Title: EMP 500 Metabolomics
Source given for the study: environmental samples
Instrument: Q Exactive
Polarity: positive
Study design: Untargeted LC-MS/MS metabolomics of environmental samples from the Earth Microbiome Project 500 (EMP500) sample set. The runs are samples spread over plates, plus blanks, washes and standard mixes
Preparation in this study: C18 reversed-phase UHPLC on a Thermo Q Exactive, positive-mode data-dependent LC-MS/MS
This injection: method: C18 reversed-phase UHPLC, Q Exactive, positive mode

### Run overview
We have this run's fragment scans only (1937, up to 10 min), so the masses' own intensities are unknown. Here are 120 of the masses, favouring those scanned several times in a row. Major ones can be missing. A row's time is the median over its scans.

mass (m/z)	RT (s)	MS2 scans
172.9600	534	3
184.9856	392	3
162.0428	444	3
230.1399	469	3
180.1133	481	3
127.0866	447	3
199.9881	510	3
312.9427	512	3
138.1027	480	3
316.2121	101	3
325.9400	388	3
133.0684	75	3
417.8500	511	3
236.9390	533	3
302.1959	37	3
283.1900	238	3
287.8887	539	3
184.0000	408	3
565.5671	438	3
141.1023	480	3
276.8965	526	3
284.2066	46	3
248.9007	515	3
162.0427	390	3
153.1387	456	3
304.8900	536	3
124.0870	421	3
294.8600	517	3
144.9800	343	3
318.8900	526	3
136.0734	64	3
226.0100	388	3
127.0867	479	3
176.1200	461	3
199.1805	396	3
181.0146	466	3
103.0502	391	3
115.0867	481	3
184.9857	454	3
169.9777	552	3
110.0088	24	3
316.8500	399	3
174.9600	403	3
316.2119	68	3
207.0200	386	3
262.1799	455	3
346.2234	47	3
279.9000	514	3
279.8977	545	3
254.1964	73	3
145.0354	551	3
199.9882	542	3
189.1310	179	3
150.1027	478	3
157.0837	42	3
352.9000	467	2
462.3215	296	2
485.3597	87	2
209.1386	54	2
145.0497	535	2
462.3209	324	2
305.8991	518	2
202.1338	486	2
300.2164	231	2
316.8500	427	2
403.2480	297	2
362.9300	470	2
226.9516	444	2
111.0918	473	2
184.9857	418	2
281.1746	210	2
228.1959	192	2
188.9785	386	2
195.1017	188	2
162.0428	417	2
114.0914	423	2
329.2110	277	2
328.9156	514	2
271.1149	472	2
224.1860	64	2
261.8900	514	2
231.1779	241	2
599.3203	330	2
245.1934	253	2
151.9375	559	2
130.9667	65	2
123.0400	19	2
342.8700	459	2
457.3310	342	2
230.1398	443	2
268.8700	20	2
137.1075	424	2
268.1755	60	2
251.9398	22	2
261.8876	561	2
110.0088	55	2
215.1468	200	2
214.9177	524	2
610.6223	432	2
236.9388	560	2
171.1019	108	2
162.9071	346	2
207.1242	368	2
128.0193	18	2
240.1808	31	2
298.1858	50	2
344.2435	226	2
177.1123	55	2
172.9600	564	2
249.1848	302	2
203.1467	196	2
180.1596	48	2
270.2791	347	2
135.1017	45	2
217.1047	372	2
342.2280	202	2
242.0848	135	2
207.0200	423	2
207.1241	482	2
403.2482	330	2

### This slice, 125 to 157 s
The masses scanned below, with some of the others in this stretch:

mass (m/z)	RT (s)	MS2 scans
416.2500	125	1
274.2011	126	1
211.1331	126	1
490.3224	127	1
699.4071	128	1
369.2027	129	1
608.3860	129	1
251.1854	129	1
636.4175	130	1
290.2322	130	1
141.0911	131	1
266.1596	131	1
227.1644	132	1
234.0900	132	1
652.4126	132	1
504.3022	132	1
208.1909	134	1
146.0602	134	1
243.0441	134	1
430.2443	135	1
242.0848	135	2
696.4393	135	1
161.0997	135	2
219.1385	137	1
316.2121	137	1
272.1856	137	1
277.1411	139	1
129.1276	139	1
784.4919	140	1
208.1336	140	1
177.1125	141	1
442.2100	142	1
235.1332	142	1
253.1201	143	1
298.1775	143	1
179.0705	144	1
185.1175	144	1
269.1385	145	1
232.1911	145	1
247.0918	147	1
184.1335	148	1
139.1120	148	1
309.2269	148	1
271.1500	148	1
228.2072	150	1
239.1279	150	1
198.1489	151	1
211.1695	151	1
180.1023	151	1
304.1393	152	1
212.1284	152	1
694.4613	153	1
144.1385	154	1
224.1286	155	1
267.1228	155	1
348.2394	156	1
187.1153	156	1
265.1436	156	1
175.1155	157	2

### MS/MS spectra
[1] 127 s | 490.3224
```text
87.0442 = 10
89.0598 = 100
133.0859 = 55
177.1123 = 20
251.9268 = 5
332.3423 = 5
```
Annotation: Ion C21H48NO11+, likely [M+NH4]+ of C21H44O11; structure open.
Assigned peaks: 87.0442 = C4H7O2+; 89.0598 = C4H9O2+; 133.0859 = C6H13O3+; 177.1123 = C8H17O4+

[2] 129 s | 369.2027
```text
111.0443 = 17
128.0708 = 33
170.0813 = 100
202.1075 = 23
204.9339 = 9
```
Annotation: Candidate ion formulas, none certain: C18H29N2O6+, score 0.65. If right, neutral C18H28N2O6, [M+H]+. If C18H29N2O6+: assigned product ions: 202.1075 C9H16NO4+, 170.0813 C8H12NO3+, 128.0708 C6H10NO2+, 111.0443 C6H7O2+.

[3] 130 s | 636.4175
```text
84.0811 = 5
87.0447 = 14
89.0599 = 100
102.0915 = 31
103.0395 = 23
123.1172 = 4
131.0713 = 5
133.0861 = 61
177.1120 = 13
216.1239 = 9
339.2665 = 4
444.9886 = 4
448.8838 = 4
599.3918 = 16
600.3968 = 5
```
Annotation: The ion is C28H62NO14+. Class: Organooxygen compounds.
Assigned peaks: 87.0447 = C4H7O2+; 89.0599 = C4H9O2+; 103.0395 = C4H7O3+; 123.1172 = C9H15+; 131.0713 = C6H11O3+; 133.0861 = C6H13O3+; 177.1120 = C8H17O4+; 216.1239 = C10H18NO4+

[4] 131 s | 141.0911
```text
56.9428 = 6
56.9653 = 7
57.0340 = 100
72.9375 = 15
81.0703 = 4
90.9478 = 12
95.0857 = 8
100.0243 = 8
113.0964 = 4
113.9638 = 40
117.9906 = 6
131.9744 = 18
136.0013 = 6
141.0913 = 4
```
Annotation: The ion is C8H13O2+.
Assigned peaks: 57.0340 = C3H5O+ loss of C5H8O; 81.0703 = C6H9+ loss of C2H4O2; 95.0857 = C7H11+ loss of CH2O2; 113.0964 = C7H13O+ loss of CO; 141.0913 = precursor

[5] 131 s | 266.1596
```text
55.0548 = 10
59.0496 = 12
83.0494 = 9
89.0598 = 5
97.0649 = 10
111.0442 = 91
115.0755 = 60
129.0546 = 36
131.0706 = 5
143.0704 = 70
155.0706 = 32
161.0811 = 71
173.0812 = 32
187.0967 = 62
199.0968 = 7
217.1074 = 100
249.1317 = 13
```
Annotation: Ion C11H24NO6+, likely [M+NH4]+ of C11H20O6; structure open.
Assigned peaks: 55.0548 = C4H7+; 59.0496 = C3H7O+; 83.0494 = C5H7O+; 89.0598 = C4H9O2+; 97.0649 = C6H9O+; 111.0442 = C6H7O2+; 115.0755 = C6H11O2+; 129.0546 = C6H9O3+; 131.0706 = C6H11O3+; 143.0704 = C7H11O3+; 155.0706 = C8H11O3+; 161.0811 = C7H13O4+; 173.0812 = C8H13O4+; 187.0967 = C9H15O4+; 199.0968 = C10H15O4+; 217.1074 = C10H17O5+
Chance of each structure for C11H20O6 [M+NH4]+: 0.15 6-O-[2-(2-hydroxyethoxy)ethyl] 1-O-methyl hexanedioate, COC(=O)CCCCC(=O)OCCOCCO (in silico); 0.03 O=C(O)CCCCCC(=O)OCCOCCO (in silico); 0.82 none of these

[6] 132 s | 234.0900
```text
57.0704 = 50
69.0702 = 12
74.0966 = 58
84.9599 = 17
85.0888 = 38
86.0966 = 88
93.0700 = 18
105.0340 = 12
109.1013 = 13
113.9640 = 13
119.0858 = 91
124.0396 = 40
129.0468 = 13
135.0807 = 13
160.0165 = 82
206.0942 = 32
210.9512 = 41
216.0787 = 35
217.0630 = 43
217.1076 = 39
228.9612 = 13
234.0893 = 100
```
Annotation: Losses from the precursor: NH3 to 217.0630, H2O to 216.0787, CO to 206.0942, C2H8NO4P to 93.0700. By mass alone: 119.0858 C9H11+, 109.1013 C8H13+, 93.0700 C7H9+, 86.0966 C5H12N+, 74.0966 C4H12N+, 69.0702 C5H9+, 57.0704 C4H9+. Possible markers: 86.0966 (leucine or isoleucine immonium).

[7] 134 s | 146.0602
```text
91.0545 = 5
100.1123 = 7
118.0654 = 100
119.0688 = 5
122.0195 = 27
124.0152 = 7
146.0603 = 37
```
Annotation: The ion is C9H8NO+.
Assigned peaks: 91.0545 = C7H7+ loss of C2HNO; 118.0654 = C8H8N+ loss of CO; 146.0603 = precursor

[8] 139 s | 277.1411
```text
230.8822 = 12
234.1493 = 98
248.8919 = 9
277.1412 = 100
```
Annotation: The ion is C14H22NaO4+. This ion alone may not settle the call.

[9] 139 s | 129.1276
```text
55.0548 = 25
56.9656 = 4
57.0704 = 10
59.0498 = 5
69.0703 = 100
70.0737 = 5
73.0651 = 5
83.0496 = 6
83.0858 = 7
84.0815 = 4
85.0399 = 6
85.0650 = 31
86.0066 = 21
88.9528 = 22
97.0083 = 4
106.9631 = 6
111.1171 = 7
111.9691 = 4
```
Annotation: Ion C8H17O+, likely [M+H]+ of C8H16O; structure open.
Assigned peaks: 55.0548 = C4H7+ loss of C4H10O; 57.0704 = C4H9+ loss of C4H8O; 59.0498 = C3H7O+ loss of C5H10; 69.0703 = C5H9+ loss of C3H8O; 73.0651 = C4H9O+ loss of C4H8; 83.0858 = C6H11+ loss of C2H6O; 85.0650 = C5H9O+ loss of C3H8; 111.1171 = C8H15+ loss of H2O

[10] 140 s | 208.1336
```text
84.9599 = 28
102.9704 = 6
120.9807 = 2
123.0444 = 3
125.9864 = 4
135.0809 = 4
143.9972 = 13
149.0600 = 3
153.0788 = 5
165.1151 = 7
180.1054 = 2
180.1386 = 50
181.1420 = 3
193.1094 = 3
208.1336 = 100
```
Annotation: The ion is C12H18NO2+. This ion alone may not settle the call.
Assigned peaks: 123.0444 = C7H7O2+ loss of C5H11N; 135.0809 = C9H11O+ loss of C3H7NO; 149.0600 = C9H9O2+ loss of C3H9N; 153.0788 = C8H11NO2+•; 165.1151 = C10H15NO+•; 180.1386 = C11H18NO+ loss of CO; 208.1336 = precursor

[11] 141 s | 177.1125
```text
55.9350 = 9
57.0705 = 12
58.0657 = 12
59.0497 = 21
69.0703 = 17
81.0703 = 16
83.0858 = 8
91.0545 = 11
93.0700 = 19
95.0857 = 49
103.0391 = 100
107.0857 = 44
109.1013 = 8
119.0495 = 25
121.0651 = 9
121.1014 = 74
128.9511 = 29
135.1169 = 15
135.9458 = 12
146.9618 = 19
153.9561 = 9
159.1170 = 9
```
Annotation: Tentatively (2-butoxyethoxy)acetic acid, CCCCOCCOCC(=O)O (C8H16O4, [M+H]+). This scan alone may not settle the call.
Assigned peaks: 57.0705 = C4H9+; 59.0497 = C3H7O+; 69.0703 = C5H9+; 81.0703 = C6H9+; 83.0858 = C6H11+ loss of C2H6O4; 91.0545 = C7H7+; 93.0700 = C7H9+; 95.0857 = C7H11+; 103.0391 = C4H7O3+ loss of C4H10O
Chance of each structure for C8H16O4 [M+H]+: 0.66 (2-butoxyethoxy)acetic acid, CCCCOCCOCC(=O)O; 0.34 none of these

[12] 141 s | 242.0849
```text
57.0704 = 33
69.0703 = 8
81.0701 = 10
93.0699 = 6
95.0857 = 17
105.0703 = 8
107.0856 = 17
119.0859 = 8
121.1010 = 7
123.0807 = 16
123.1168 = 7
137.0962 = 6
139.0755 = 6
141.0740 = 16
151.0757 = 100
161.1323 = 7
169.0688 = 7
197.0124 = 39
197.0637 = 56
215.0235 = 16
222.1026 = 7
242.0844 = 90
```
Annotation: Losses from the precursor: CH3NO to 197.0637. By mass alone: 123.1168 C9H15+, 123.0807 C8H11O+, 121.1010 C9H13+, 119.0859 C9H11+, 107.0856 C8H11+, 105.0703 C8H9+, 95.0857 C7H11+, 93.0699 C7H9+, 81.0701 C6H9+, 69.0703 C5H9+, 57.0704 C4H9+.

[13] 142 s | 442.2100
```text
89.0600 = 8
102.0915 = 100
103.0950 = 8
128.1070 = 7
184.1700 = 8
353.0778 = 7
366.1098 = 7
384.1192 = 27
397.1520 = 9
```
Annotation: By mass alone: 102.0915 C5H12NO+, 89.0600 C4H9O2+. Candidate ion formulas, none certain: C21H32NO9+, score 0.09.

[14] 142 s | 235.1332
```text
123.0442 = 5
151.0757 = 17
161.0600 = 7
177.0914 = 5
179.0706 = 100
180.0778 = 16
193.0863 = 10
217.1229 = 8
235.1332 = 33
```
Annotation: The ion is C14H19O3+.
Assigned peaks: 123.0442 = C7H7O2+; 151.0757 = C9H11O2+ loss of C5H8O; 161.0600 = C10H9O2+ loss of C4H10O; 177.0914 = C11H13O2+ loss of C3H6O; 179.0706 = C10H11O3+ loss of C4H8; 180.0778 = C10H12O3+•; 193.0863 = C11H13O3+ loss of C3H6; 217.1229 = C14H17O2+ loss of H2O; 235.1332 = precursor

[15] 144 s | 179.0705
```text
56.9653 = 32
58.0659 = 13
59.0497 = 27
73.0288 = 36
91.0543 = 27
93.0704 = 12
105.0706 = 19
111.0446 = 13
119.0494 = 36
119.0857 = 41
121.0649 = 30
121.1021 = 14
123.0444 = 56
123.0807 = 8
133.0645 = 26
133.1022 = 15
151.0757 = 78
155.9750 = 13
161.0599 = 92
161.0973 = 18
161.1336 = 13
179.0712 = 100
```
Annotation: The ion is C10H11O3+.
Assigned peaks: 59.0497 = C3H7O+; 73.0288 = C3H5O2+; 91.0543 = C7H7+ loss of C3H4O3; 93.0704 = C7H9+ loss of C3H2O3; 105.0706 = C8H9+ loss of C2H2O3; 111.0446 = C6H7O2+ loss of C4H4O; 119.0494 = C8H7O+ loss of C2H4O2; 121.0649 = C8H9O+ loss of C2H2O2; 123.0444 = C7H7O2+ loss of C3H4O; 123.0807 = C8H11O+ loss of C2O2; 133.0645 = C9H9O+ loss of CH2O2; 151.0757 = C9H11O2+ loss of CO; 161.0599 = C10H9O2+ loss of H2O; 179.0712 = precursor

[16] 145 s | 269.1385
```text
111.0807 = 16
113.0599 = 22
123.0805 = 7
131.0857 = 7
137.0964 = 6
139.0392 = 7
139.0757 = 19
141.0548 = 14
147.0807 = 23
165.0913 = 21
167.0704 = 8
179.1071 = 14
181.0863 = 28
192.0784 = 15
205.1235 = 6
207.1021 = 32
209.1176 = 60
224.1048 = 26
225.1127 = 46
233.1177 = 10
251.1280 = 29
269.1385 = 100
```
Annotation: The ion is C14H21O5+.
Assigned peaks: 111.0807 = C7H11O+; 113.0599 = C6H9O2+; 123.0805 = C8H11O+; 131.0857 = C10H11+; 137.0964 = C9H13O+; 139.0392 = C7H7O3+; 139.0757 = C8H11O2+; 141.0548 = C7H9O3+; 147.0807 = C10H11O+; 165.0913 = C10H13O2+; 167.0704 = C9H11O3+; 179.1071 = C11H15O2+ loss of C3H6O3; 181.0863 = C10H13O3+ loss of C4H8O2; 192.0784 = C11H12O3+•; 205.1235 = C13H17O2+ loss of CH2O2 + H2O; 207.1021 = C12H15O3+ loss of C2H6O2; 209.1176 = C12H17O3+ loss of C2H4O2; 224.1048 = C12H16O4+•; 225.1127 = C12H17O4+ loss of C2H4O; 233.1177 = C14H17O3+ loss of 2 H2O; 251.1280 = C14H19O4+ loss of H2O; 269.1385 = precursor

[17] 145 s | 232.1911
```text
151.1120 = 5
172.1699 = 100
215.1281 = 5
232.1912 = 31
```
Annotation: The ion is C12H26NO3+.
Assigned peaks: 151.1120 = C10H15O+; 172.1699 = C10H22NO+ loss of C2H4O2; 232.1912 = precursor

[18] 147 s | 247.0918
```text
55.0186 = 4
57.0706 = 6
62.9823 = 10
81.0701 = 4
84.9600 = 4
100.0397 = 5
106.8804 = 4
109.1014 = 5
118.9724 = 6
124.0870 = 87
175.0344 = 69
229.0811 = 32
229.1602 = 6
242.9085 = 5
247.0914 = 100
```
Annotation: Losses from the precursor: H2O to 229.0811. By mass alone: 124.0870 C6H10N3+, 100.0397 C4H6NO2+, 57.0706 C4H9+.

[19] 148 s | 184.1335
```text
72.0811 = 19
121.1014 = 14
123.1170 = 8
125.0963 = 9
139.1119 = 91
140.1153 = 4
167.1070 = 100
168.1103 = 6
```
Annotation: The ion is C10H18NO2+.
Assigned peaks: 72.0811 = C4H10N+; 121.1014 = C9H13+ loss of CH5NO2; 123.1170 = C9H15+ loss of CH3NO2; 125.0963 = C8H13O+ loss of C2H5NO; 139.1119 = C9H15O+ loss of CH3NO; 167.1070 = C10H15O2+ loss of NH3

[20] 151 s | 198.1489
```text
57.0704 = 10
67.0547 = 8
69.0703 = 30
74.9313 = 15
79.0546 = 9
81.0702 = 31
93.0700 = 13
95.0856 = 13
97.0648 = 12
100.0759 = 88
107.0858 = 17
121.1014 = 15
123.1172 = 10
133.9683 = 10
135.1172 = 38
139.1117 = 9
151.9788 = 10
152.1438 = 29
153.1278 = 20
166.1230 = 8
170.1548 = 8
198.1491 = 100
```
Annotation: The ion is C11H20NO2+.
Assigned peaks: 57.0704 = C4H9+; 67.0547 = C5H7+; 69.0703 = C5H9+; 79.0546 = C6H7+; 81.0702 = C6H9+; 93.0700 = C7H9+; 95.0856 = C7H11+; 97.0648 = C6H9O+; 100.0759 = C5H10NO+ loss of C6H10O; 107.0858 = C8H11+ loss of C3H9NO2; 121.1014 = C9H13+ loss of C2H7NO2; 123.1172 = C9H15+ loss of C2H5NO2; 135.1172 = C10H15+ loss of CH5NO2; 139.1117 = C9H15O+ loss of C2H5NO; 152.1438 = C10H18N+ loss of CH2O2; 153.1278 = C10H17O+ loss of CH3NO; 166.1230 = C10H16NO+ loss of CH4O; 170.1548 = C10H20NO+ loss of CO; 198.1491 = precursor

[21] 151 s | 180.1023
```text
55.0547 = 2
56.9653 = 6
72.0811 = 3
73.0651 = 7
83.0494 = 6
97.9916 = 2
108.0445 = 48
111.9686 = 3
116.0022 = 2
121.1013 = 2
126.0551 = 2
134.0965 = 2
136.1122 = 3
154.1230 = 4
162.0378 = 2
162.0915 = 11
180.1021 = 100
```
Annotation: The ion is C10H14NO2+.
Assigned peaks: 55.0547 = C4H7+; 72.0811 = C4H10N+; 73.0651 = C4H9O+; 83.0494 = C5H7O+ loss of C5H7NO; 108.0445 = C6H6NO+ loss of C4H8O; 121.1013 = C9H13+ loss of CHNO2; 126.0551 = C6H8NO2+ loss of C4H6; 134.0965 = C9H12N+ loss of CH2O2; 136.1122 = C9H14N+ loss of CO2; 162.0915 = C10H12NO+ loss of H2O; 180.1021 = precursor

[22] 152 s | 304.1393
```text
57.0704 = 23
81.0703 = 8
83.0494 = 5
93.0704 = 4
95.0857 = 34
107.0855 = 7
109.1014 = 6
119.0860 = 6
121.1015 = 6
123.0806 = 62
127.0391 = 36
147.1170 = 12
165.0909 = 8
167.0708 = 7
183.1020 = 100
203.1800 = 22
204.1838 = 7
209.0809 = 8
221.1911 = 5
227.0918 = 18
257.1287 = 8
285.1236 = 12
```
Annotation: The ion is C13H22NO7+.
Assigned peaks: 57.0704 = C4H9+; 81.0703 = C6H9+; 83.0494 = C5H7O+; 93.0704 = C7H9+; 95.0857 = C7H11+; 107.0855 = C8H11+; 109.1014 = C8H13+; 119.0860 = C9H11+; 121.1015 = C9H13+; 123.0806 = C8H11O+; 127.0391 = C6H7O3+; 147.1170 = C11H15+; 165.0909 = C10H13O2+; 167.0708 = C9H11O3+; 183.1020 = C10H15O3+; 209.0809 = C11H13O4+; 227.0918 = C11H15O5+ loss of C2H7NO2

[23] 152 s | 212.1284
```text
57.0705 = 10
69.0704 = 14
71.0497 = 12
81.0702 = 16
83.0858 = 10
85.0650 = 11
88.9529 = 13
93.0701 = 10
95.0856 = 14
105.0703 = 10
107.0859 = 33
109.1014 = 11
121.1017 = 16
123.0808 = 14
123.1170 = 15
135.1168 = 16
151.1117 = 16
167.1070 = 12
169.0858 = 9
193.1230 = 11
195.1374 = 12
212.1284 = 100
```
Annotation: The ion is C11H18NO3+.
Assigned peaks: 57.0705 = C4H9+; 69.0704 = C5H9+; 71.0497 = C4H7O+; 81.0702 = C6H9+; 83.0858 = C6H11+; 85.0650 = C5H9O+; 93.0701 = C7H9+; 95.0856 = C7H11+; 105.0703 = C8H9+; 107.0859 = C8H11+; 109.1014 = C8H13+; 121.1017 = C9H13+ loss of C2H5NO3; 123.0808 = C8H11O+ loss of C3H7NO2; 123.1170 = C9H15+ loss of C2H3NO3; 135.1168 = C10H15+ loss of CH3NO3; 151.1117 = C10H15O+ loss of CH3NO2; 167.1070 = C10H15O2+ loss of CH3NO; 169.0858 = C9H13O3+ loss of C2H5N; 212.1284 = precursor

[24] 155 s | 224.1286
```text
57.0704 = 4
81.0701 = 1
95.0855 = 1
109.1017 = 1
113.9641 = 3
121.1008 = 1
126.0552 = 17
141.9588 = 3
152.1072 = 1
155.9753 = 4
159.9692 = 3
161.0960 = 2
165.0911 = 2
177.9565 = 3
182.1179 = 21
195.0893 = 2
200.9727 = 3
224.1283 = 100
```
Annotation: The ion is C12H18NO3+.
Assigned peaks: 57.0704 = C4H9+; 81.0701 = C6H9+; 95.0855 = C7H11+; 109.1017 = C8H13+; 121.1008 = C9H13+; 126.0552 = C6H8NO2+ loss of C6H10O; 152.1072 = C9H14NO+ loss of C3H4O2; 161.0960 = C11H13O+ loss of CH5NO2; 165.0911 = C10H13O2+ loss of C2H5NO; 182.1179 = C10H16NO2+ loss of C2H2O; 195.0893 = C10H13NO3+•; 224.1283 = precursor

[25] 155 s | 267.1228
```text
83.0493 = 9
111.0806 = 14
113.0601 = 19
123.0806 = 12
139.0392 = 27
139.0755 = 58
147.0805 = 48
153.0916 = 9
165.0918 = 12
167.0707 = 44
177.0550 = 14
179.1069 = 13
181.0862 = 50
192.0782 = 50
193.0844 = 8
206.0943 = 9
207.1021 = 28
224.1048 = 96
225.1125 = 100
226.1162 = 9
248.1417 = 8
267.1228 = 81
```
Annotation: Ion C14H19O5+, likely [M+H]+ of C14H18O5; structure open.
Assigned peaks: 83.0493 = C5H7O+; 111.0806 = C7H11O+; 113.0601 = C6H9O2+; 123.0806 = C8H11O+; 139.0392 = C7H7O3+; 139.0755 = C8H11O2+; 147.0805 = C10H11O+; 153.0916 = C9H13O2+; 165.0918 = C10H13O2+; 167.0707 = C9H11O3+; 177.0550 = C10H9O3+ loss of C4H10O2; 179.1069 = C11H15O2+ loss of C3H4O3; 181.0862 = C10H13O3+ loss of C4H6O2; 192.0782 = C11H12O3+•; 207.1021 = C12H15O3+ loss of C2H4O2; 224.1048 = C12H16O4+•; 225.1125 = C12H17O4+ loss of C2H2O; 267.1228 = precursor

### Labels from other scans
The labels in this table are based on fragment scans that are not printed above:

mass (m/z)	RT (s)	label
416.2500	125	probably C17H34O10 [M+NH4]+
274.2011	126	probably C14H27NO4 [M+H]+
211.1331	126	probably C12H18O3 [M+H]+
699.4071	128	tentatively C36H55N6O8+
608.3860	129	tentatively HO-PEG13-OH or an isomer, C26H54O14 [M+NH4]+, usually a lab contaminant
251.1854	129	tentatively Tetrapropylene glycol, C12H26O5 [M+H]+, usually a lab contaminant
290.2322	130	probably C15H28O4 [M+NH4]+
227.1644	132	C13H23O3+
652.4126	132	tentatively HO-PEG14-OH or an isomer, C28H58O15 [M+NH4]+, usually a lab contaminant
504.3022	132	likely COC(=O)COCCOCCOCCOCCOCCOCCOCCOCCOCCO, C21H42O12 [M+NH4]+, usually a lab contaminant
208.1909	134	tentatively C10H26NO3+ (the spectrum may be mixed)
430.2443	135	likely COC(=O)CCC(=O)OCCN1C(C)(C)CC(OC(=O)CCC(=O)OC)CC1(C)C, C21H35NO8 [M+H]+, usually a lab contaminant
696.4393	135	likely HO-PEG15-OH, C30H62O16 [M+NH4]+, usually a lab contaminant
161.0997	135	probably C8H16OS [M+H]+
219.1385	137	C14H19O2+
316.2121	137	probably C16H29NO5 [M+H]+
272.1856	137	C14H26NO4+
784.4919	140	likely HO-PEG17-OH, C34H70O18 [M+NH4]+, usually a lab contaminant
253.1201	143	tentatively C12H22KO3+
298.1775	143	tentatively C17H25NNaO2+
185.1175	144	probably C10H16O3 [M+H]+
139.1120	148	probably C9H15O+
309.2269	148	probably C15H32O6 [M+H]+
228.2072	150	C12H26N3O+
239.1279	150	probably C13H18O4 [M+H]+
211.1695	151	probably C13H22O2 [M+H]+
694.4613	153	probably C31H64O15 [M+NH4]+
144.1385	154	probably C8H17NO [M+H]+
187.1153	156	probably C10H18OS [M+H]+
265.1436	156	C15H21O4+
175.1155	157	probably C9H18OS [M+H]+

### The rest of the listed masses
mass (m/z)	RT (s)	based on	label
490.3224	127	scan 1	probably C21H44O11 [M+NH4]+
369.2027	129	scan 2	unknown
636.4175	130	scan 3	C28H62NO14+
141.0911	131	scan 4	C8H13O2+
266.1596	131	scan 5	probably C11H20O6 [M+NH4]+
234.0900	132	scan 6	unknown
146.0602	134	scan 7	C9H8NO+
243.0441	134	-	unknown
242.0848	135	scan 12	unknown
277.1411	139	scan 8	probably C14H22NaO4+
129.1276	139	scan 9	probably C8H16O [M+H]+
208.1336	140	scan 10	probably C12H18NO2+
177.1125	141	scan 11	tentatively (2-butoxyethoxy)acetic acid, C8H16O4 [M+H]+, usually a lab contaminant
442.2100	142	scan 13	unknown
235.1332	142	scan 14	C14H19O3+
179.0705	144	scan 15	C10H11O3+
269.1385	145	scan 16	C14H21O5+
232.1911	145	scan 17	C12H26NO3+
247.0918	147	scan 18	unknown
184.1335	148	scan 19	C10H18NO2+
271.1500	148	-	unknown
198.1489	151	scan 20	C11H20NO2+
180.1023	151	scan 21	C10H14NO2+
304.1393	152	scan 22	C13H22NO7+
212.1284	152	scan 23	C11H18NO3+
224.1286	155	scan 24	C12H18NO3+
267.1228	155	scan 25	probably C14H18O5 [M+H]+
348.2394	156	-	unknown